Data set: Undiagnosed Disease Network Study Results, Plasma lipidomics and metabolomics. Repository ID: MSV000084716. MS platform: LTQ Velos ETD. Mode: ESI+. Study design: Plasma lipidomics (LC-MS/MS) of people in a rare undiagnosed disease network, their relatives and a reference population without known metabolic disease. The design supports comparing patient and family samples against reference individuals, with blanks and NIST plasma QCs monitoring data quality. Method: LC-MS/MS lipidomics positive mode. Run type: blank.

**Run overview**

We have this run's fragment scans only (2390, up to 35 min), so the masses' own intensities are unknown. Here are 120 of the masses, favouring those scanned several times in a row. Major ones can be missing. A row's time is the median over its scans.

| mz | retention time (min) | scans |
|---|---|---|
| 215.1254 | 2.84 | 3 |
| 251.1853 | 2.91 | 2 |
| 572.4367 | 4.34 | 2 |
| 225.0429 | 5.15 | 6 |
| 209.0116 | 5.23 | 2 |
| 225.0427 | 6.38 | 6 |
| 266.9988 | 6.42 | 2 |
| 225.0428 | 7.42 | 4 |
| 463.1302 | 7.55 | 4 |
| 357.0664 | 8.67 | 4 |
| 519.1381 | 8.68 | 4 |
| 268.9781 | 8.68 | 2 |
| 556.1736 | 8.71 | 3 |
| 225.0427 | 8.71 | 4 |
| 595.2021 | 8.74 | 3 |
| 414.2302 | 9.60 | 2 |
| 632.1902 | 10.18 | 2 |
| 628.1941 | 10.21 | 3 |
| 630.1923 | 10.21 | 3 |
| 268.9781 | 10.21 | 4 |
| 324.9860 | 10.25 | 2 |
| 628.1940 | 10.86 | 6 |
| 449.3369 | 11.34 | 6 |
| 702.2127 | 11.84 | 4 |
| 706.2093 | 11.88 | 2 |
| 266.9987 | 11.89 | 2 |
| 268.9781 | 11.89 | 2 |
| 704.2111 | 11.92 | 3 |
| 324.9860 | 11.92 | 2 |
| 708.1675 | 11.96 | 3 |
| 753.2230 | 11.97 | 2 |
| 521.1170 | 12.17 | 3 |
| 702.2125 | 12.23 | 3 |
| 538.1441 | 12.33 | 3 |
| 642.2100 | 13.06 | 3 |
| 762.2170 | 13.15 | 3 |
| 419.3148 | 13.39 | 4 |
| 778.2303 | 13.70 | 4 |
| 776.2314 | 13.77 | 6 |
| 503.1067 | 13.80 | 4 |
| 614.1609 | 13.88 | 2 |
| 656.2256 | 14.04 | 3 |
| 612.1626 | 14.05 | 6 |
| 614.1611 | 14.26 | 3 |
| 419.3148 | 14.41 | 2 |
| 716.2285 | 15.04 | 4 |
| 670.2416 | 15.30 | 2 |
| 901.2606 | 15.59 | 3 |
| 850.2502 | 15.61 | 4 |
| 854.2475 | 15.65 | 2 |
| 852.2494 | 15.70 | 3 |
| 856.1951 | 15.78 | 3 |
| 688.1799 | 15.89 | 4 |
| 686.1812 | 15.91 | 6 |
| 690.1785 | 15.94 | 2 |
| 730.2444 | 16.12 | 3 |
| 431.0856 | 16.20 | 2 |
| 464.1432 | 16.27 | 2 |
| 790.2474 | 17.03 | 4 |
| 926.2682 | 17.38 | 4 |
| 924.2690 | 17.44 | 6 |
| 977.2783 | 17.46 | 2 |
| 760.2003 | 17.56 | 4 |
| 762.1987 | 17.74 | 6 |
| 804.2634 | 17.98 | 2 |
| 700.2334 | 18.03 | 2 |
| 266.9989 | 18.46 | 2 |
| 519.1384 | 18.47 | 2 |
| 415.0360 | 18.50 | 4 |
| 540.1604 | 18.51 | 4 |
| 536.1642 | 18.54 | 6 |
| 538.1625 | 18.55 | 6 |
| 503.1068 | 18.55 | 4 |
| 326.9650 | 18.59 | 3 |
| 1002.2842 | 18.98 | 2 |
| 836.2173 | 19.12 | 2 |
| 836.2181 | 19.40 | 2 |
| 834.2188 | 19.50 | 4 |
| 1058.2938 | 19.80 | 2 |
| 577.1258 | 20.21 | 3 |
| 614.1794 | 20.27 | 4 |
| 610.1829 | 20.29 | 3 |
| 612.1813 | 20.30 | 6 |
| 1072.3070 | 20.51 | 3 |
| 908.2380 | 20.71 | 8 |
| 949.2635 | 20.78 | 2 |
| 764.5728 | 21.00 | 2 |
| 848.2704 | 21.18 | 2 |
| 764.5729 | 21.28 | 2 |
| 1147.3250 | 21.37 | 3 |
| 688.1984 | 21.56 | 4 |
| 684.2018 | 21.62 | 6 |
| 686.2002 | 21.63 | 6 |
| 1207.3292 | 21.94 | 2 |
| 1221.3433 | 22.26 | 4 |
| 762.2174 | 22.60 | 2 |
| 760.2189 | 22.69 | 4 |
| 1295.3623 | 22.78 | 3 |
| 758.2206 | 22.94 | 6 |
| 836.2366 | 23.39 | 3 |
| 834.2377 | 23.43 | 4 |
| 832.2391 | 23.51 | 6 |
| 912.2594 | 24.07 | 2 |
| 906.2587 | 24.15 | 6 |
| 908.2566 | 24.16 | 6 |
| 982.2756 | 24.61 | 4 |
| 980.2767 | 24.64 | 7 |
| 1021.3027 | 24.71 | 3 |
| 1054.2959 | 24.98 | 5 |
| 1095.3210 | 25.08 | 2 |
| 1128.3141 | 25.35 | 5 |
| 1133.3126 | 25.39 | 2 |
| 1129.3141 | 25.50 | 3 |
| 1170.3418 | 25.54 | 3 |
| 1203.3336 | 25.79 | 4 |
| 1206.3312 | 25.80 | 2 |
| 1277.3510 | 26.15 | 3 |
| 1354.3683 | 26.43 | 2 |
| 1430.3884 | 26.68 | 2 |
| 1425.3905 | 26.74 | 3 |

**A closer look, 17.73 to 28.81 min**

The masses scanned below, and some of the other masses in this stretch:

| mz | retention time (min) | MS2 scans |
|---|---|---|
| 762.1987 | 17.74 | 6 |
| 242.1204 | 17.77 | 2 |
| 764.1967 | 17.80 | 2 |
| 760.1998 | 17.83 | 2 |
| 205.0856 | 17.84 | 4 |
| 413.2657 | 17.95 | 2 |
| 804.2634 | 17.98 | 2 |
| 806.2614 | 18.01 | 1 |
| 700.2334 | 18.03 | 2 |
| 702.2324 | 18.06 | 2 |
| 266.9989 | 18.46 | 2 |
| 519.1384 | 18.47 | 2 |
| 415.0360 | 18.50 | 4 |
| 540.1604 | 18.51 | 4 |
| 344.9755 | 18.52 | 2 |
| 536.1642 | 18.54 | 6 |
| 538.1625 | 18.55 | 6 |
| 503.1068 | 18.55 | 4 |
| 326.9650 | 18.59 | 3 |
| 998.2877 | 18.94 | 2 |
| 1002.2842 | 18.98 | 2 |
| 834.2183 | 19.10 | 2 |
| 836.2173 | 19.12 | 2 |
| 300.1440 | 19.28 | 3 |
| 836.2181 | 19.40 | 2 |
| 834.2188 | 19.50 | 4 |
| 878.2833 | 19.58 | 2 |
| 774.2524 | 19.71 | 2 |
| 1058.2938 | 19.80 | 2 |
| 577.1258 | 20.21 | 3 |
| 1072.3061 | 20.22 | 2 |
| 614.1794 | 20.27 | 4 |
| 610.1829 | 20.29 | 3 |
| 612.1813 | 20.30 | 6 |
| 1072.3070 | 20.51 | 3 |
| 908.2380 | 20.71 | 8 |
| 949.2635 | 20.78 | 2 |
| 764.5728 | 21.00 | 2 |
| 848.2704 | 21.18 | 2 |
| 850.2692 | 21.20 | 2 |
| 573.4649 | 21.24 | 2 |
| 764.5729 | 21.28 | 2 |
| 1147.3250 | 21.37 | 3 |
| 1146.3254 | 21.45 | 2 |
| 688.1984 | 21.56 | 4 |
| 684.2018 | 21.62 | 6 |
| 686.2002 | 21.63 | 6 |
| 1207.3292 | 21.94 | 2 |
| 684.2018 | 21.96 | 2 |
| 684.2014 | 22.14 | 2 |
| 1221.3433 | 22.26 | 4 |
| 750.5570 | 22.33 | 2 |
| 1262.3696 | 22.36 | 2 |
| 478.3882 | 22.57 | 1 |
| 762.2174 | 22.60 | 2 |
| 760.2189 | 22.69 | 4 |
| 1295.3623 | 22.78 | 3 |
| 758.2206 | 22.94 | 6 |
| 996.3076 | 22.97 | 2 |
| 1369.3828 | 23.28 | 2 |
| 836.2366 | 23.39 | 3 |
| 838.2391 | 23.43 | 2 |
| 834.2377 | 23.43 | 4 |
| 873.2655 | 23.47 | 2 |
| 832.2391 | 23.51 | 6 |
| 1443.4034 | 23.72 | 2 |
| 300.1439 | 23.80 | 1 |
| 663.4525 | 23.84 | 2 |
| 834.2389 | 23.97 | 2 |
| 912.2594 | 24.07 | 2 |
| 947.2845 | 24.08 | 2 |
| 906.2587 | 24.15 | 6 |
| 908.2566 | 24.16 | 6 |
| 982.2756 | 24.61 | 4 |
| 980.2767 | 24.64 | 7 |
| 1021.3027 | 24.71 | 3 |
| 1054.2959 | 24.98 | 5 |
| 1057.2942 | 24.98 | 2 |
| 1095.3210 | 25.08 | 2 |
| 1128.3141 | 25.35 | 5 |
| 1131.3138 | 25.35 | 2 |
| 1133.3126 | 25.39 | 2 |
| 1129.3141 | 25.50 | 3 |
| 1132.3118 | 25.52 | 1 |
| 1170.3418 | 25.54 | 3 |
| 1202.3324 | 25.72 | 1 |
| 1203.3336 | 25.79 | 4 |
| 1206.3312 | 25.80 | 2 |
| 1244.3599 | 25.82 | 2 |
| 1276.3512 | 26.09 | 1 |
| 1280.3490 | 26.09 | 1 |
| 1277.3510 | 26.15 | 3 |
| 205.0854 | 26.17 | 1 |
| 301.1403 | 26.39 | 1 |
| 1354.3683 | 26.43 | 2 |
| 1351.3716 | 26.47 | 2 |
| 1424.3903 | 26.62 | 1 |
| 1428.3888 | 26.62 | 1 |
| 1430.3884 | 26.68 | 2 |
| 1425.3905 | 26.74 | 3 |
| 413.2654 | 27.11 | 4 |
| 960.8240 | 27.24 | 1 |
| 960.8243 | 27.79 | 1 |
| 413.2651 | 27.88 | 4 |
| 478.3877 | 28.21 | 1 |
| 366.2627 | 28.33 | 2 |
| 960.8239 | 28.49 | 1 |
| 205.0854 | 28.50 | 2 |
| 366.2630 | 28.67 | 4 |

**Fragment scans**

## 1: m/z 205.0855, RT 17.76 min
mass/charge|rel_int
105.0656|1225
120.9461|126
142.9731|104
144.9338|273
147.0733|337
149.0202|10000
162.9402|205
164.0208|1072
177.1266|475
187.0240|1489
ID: Best ion formula, uncertain: C12H13O3+. Much of the strong signal is not assigned to this ion.

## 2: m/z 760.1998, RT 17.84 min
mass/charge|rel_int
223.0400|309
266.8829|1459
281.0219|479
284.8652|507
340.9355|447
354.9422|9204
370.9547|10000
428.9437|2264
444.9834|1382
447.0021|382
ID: Reads as siloxane background ion. This scan alone may not settle the call.

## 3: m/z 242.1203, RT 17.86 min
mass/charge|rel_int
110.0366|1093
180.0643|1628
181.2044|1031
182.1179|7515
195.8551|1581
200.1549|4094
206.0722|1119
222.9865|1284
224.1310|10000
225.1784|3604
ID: Best ion formula, uncertain: C12H20NO2S+. This scan alone may not settle the call. Much of the strong signal is not assigned to this ion.

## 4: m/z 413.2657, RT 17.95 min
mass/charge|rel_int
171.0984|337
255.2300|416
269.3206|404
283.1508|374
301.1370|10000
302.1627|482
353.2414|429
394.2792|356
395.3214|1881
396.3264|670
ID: Best ion formula, uncertain: C24H38NaO4+. Much of the strong signal is not assigned to this ion.

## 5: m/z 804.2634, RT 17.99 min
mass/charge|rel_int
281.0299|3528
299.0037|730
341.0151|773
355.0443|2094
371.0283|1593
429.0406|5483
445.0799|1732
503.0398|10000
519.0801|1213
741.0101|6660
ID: Reads as siloxane background ion. This scan alone may not settle the call.

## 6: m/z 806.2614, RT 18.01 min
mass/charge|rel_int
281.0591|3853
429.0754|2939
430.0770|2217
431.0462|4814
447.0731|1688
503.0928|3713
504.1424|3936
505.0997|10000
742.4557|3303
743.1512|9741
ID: Reads as siloxane background ion. This scan alone may not settle the call.

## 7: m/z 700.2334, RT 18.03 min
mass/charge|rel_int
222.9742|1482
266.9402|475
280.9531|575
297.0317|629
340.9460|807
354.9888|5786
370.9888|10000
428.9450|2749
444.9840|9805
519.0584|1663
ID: Reads as siloxane background ion. This scan alone may not settle the call.

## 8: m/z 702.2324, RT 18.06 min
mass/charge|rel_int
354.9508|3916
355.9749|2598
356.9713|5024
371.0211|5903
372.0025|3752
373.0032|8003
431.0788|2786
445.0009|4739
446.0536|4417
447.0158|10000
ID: Reads as siloxane background ion. This scan alone may not settle the call.

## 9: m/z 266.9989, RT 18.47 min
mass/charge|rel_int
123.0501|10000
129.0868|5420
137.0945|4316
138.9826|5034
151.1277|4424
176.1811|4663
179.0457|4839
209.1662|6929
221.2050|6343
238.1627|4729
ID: Not annotated.

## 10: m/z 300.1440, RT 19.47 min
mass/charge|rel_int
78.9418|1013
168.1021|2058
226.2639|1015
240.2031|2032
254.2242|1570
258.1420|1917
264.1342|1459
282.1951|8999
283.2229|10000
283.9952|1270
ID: Precursor loses C5H8O4 to 168.1021.

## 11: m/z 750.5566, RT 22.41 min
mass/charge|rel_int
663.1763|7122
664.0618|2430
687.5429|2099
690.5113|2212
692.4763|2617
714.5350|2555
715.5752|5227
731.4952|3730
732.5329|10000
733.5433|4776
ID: Precursor loses 2 H2O to 714.5350.

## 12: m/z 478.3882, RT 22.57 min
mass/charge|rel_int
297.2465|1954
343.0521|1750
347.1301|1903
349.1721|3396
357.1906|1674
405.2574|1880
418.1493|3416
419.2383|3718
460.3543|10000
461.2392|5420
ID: Best ion formula, uncertain: C29H52NO4+. Much of the strong signal is not assigned to this ion.

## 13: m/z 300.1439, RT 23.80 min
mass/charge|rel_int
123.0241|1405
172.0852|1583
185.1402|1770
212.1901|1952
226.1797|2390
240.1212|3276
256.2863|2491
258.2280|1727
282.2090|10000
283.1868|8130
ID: No confident match or formula.

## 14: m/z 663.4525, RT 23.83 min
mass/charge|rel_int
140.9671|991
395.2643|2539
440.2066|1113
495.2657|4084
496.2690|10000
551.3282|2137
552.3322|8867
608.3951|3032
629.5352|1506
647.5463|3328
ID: Likely Tris(2,4-di-tert-butylphenyl)phosphate, CC(C)(C)c1ccc(OP(=O)(Oc2ccc(C(C)(C)C)cc2C(C)(C)C)Oc2ccc(C(C)(C)C)cc2C(C)(C)C)c(C(C)(C)C)c1 (C42H63O4P, [M+H]+).

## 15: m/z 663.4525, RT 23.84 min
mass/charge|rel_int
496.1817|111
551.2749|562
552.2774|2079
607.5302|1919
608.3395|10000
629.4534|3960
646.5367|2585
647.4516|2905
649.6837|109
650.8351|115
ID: The ion is C42H64O4P+. This scan alone may not settle the call. Much of the strong signal is not assigned to this ion.

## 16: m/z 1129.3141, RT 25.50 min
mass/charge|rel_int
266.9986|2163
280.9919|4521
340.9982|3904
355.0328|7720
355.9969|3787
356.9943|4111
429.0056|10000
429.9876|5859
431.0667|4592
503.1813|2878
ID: Reads as siloxane background ion. This scan alone may not settle the call.

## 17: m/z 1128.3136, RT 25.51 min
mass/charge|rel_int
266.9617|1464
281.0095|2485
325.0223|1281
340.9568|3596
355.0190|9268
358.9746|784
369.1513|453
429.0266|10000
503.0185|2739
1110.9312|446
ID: Reads as siloxane background ion. This scan alone may not settle the call.

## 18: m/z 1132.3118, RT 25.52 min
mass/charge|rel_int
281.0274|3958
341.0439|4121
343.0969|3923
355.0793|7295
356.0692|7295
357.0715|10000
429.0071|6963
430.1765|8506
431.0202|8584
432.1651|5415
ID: Reads as siloxane background ion. This scan alone may not settle the call.

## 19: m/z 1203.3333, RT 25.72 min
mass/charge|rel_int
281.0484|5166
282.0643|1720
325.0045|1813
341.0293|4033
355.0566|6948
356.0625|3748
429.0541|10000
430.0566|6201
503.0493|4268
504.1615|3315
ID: Reads as siloxane background ion. This scan alone may not settle the call.

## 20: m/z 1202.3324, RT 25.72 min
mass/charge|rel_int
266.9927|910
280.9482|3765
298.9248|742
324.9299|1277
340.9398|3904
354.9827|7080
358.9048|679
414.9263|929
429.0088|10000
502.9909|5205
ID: Reads as siloxane background ion. This scan alone may not settle the call.

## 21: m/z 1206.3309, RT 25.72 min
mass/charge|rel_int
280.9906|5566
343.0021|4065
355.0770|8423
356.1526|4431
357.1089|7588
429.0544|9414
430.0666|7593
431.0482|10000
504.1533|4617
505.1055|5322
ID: Reads as siloxane background ion. This scan alone may not settle the call.

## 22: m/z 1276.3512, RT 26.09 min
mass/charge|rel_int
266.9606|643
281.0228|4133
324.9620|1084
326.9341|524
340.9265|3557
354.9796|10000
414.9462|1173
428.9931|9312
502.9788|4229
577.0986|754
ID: Reads as siloxane background ion. This scan alone may not settle the call.

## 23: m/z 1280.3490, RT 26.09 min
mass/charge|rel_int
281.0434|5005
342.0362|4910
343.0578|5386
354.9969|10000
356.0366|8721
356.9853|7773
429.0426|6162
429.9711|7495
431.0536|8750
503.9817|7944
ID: Reads as siloxane background ion. This scan alone may not settle the call.

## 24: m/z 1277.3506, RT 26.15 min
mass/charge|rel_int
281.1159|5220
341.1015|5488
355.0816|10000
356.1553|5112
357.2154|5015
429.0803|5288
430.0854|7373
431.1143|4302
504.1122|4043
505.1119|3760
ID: Reads as siloxane background ion. This scan alone may not settle the call.

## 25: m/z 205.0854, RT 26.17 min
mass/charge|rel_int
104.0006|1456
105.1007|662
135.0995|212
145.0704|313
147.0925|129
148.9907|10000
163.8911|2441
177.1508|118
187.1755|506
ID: Best ion formula, uncertain: C12H13O3+. This scan alone may not settle the call. Much of the strong signal is not assigned to this ion.

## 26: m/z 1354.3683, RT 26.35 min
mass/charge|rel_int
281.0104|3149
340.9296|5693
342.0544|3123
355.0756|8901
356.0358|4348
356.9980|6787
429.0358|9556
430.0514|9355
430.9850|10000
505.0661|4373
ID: Reads as siloxane background ion. This scan alone may not settle the call.

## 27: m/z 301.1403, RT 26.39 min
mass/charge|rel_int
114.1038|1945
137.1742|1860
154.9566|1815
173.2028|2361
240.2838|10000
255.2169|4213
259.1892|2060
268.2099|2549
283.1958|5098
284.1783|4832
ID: Best ion formula, uncertain: C16H22NaO4+. This scan alone may not settle the call. Much of the strong signal is not assigned to this ion.

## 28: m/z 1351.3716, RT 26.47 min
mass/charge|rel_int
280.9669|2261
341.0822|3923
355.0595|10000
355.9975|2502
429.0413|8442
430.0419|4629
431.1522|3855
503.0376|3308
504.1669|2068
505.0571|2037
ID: Reads as siloxane background ion. This scan alone may not settle the call.

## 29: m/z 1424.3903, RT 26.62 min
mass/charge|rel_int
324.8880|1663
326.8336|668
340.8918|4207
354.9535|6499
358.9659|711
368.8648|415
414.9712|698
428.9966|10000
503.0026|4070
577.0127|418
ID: Reads as siloxane background ion. This scan alone may not settle the call.

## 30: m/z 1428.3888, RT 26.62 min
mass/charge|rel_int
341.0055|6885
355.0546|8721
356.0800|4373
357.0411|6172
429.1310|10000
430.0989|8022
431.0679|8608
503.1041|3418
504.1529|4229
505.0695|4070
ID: Reads as siloxane background ion. This scan alone may not settle the call.

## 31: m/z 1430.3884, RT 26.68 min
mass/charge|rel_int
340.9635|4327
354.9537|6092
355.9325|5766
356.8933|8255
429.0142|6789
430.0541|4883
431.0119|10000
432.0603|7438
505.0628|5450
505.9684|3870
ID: Reads as siloxane background ion. This scan alone may not settle the call.

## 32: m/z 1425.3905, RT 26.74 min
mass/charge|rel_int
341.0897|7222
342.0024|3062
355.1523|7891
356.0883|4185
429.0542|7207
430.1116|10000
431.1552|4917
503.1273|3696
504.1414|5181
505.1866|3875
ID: Reads as siloxane background ion. This scan alone may not settle the call.

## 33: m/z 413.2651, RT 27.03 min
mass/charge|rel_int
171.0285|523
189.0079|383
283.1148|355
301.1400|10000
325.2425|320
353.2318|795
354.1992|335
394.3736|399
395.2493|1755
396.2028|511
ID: Best ion formula, uncertain: C24H38NaO4+.
Peaks: 301.1400: C16H22NaO4+ (loss of C8H16)

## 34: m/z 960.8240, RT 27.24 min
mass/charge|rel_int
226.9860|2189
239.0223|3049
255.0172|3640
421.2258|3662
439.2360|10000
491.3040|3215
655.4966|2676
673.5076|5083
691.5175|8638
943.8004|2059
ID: Precursor loses NH3 to 943.8004.

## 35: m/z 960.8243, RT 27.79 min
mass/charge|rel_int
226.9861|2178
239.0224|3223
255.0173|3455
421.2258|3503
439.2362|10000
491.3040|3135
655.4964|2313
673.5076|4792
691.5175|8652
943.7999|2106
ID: Precursor loses NH3 to 943.7999.

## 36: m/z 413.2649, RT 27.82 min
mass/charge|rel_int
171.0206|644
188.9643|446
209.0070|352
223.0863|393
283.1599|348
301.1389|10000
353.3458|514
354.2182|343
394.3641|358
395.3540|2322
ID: Best ion formula, uncertain: C24H38NaO4+. Class: Benzene and substituted derivatives.
Peaks: 301.1389: C16H22NaO4+ (loss of C8H16)

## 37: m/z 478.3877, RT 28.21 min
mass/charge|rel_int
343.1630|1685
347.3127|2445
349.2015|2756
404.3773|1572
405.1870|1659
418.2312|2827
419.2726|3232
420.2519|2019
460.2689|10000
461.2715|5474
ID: Best ion formula, uncertain: C29H52NO4+. This scan alone may not settle the call. Much of the strong signal is not assigned to this ion.

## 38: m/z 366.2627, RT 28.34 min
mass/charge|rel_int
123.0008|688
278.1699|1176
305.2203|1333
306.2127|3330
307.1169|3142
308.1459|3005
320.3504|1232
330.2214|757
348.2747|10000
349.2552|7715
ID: Best ion formula, uncertain: C21H36NO4+. This scan alone may not settle the call. Much of the strong signal is not assigned to this ion.

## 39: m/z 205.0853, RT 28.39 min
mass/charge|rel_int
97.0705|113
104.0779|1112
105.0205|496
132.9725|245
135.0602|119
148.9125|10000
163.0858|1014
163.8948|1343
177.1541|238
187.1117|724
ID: Best ion formula, uncertain: C12H13O3+. This scan alone may not settle the call. Much of the strong signal is not assigned to this ion.

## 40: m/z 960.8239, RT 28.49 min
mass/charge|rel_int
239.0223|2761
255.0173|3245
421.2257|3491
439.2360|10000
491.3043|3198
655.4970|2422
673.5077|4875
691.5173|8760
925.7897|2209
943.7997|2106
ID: Best ion formula, uncertain: C57H111NNaO8+. This ion alone may not settle the call.

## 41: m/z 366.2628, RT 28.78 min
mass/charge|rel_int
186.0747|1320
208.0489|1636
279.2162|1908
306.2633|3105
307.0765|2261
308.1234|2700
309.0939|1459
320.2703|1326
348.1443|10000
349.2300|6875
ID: Best ion formula, uncertain: C21H36NO4+. Much of the strong signal is not assigned to this ion.

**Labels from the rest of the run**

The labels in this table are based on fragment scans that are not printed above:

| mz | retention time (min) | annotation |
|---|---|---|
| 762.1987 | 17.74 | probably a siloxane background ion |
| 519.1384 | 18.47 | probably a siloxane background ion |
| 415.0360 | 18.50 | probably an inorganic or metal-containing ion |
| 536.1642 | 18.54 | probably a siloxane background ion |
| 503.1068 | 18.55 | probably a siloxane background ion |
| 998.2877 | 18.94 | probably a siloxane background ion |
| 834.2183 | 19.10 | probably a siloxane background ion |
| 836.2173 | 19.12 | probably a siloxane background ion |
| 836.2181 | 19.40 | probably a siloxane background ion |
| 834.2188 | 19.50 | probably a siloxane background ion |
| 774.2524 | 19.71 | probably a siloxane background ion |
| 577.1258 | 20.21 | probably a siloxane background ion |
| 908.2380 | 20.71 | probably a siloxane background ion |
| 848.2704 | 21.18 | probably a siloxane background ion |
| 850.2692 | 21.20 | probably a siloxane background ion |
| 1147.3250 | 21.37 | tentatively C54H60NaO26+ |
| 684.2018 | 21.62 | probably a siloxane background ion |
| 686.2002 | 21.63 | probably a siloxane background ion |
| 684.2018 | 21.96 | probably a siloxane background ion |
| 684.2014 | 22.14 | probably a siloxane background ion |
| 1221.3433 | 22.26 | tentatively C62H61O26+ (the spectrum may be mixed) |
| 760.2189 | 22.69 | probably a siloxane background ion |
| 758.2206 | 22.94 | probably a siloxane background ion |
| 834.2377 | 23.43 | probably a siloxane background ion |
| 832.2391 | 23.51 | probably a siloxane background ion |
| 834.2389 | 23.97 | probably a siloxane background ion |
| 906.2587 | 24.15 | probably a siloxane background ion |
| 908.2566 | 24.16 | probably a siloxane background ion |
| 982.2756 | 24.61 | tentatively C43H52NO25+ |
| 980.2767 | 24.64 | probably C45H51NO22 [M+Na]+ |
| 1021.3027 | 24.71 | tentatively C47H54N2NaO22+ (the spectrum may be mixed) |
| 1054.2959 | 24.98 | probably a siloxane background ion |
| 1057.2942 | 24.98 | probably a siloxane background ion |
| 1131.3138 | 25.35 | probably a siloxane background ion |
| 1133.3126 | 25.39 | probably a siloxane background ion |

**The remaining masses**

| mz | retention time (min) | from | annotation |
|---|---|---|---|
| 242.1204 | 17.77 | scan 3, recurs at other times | tentatively C12H20NO2S+ (the spectrum may be mixed) (perhaps background, or a peak's tail) |
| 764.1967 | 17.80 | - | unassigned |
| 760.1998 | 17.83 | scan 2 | probably a siloxane background ion |
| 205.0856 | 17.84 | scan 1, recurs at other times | tentatively C12H13O3+ (the spectrum may be mixed) (perhaps background, or a peak's tail) |
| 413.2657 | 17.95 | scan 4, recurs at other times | tentatively C24H38NaO4+ (the spectrum may be mixed) (perhaps background, or a peak's tail) |
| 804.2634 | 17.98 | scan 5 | probably a siloxane background ion |
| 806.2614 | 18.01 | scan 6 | probably a siloxane background ion |
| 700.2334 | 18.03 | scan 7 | probably a siloxane background ion |
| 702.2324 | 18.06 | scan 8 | probably a siloxane background ion |
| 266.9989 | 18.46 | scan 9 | unassigned |
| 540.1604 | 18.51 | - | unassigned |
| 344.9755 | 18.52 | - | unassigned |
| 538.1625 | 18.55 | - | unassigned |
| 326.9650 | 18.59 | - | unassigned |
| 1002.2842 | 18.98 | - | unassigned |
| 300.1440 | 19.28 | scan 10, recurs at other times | unassigned (perhaps background, or a peak's tail) |
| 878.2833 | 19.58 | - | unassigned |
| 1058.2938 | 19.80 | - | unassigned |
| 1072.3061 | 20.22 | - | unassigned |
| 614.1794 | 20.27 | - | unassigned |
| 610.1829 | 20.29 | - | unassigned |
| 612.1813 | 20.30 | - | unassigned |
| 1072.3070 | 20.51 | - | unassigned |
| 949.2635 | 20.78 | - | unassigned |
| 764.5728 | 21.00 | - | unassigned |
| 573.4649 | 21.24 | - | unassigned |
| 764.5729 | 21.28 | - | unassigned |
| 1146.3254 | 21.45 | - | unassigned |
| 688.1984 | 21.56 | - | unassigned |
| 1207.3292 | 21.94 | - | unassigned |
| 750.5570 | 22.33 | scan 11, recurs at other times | unassigned (perhaps background, or a peak's tail) |
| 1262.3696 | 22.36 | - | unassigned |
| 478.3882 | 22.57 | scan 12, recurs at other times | tentatively C29H52NO4+ (the spectrum may be mixed) (perhaps background, or a peak's tail) |
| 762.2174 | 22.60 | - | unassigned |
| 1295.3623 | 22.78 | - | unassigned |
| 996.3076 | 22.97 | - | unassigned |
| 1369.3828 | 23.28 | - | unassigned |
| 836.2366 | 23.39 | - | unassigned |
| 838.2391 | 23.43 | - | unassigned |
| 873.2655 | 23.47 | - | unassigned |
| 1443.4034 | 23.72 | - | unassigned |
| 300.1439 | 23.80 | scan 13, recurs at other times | unassigned (perhaps background, or a peak's tail) |
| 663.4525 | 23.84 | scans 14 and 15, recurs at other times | likely Tris(2,4-di-tert-butylphenyl)phosphate, C42H63O4P [M+H]+, usually a lab contaminant (perhaps background, or a peak's tail) |
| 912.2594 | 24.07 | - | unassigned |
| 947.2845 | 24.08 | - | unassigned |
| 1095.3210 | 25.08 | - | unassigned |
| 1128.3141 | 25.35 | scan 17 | probably a siloxane background ion |
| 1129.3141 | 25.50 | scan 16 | probably a siloxane background ion |
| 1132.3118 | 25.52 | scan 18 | probably a siloxane background ion |
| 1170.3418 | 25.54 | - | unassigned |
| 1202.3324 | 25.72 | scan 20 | probably a siloxane background ion |
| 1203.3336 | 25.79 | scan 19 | probably a siloxane background ion |
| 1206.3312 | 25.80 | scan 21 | probably a siloxane background ion |
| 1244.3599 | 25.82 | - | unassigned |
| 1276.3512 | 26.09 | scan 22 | probably a siloxane background ion |
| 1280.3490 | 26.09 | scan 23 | probably a siloxane background ion |
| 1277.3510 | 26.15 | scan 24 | probably a siloxane background ion |
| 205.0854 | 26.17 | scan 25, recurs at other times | tentatively C12H13O3+ (the spectrum may be mixed) (perhaps background, or a peak's tail) |
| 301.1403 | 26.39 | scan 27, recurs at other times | tentatively C16H22NaO4+ (the spectrum may be mixed) (perhaps background, or a peak's tail) |
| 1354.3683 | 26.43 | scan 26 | probably a siloxane background ion |
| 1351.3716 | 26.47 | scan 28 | probably a siloxane background ion |
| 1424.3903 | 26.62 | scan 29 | probably a siloxane background ion |
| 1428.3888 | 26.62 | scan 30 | probably a siloxane background ion |
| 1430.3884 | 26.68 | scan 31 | probably a siloxane background ion |
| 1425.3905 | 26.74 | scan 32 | probably a siloxane background ion |
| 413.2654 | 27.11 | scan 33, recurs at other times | tentatively C24H38NaO4+ (perhaps background, or a peak's tail) |
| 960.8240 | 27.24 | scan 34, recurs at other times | unassigned (perhaps background, or a peak's tail) |
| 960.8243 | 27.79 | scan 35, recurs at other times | unassigned (perhaps background, or a peak's tail) |
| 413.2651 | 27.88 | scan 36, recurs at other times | tentatively C24H38NaO4+ (perhaps background, or a peak's tail) |
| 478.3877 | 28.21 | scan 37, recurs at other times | tentatively C29H52NO4+ (the spectrum may be mixed) (perhaps background, or a peak's tail) |
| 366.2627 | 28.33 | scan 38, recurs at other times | tentatively C21H36NO4+ (the spectrum may be mixed) (perhaps background, or a peak's tail) |
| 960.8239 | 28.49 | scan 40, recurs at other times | tentatively C57H111NNaO8+ (perhaps background, or a peak's tail) |
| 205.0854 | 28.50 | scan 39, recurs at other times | tentatively C12H13O3+ (the spectrum may be mixed) (perhaps background, or a peak's tail) |
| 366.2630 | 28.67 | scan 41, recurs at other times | tentatively C21H36NO4+ (the spectrum may be mixed) (perhaps background, or a peak's tail) |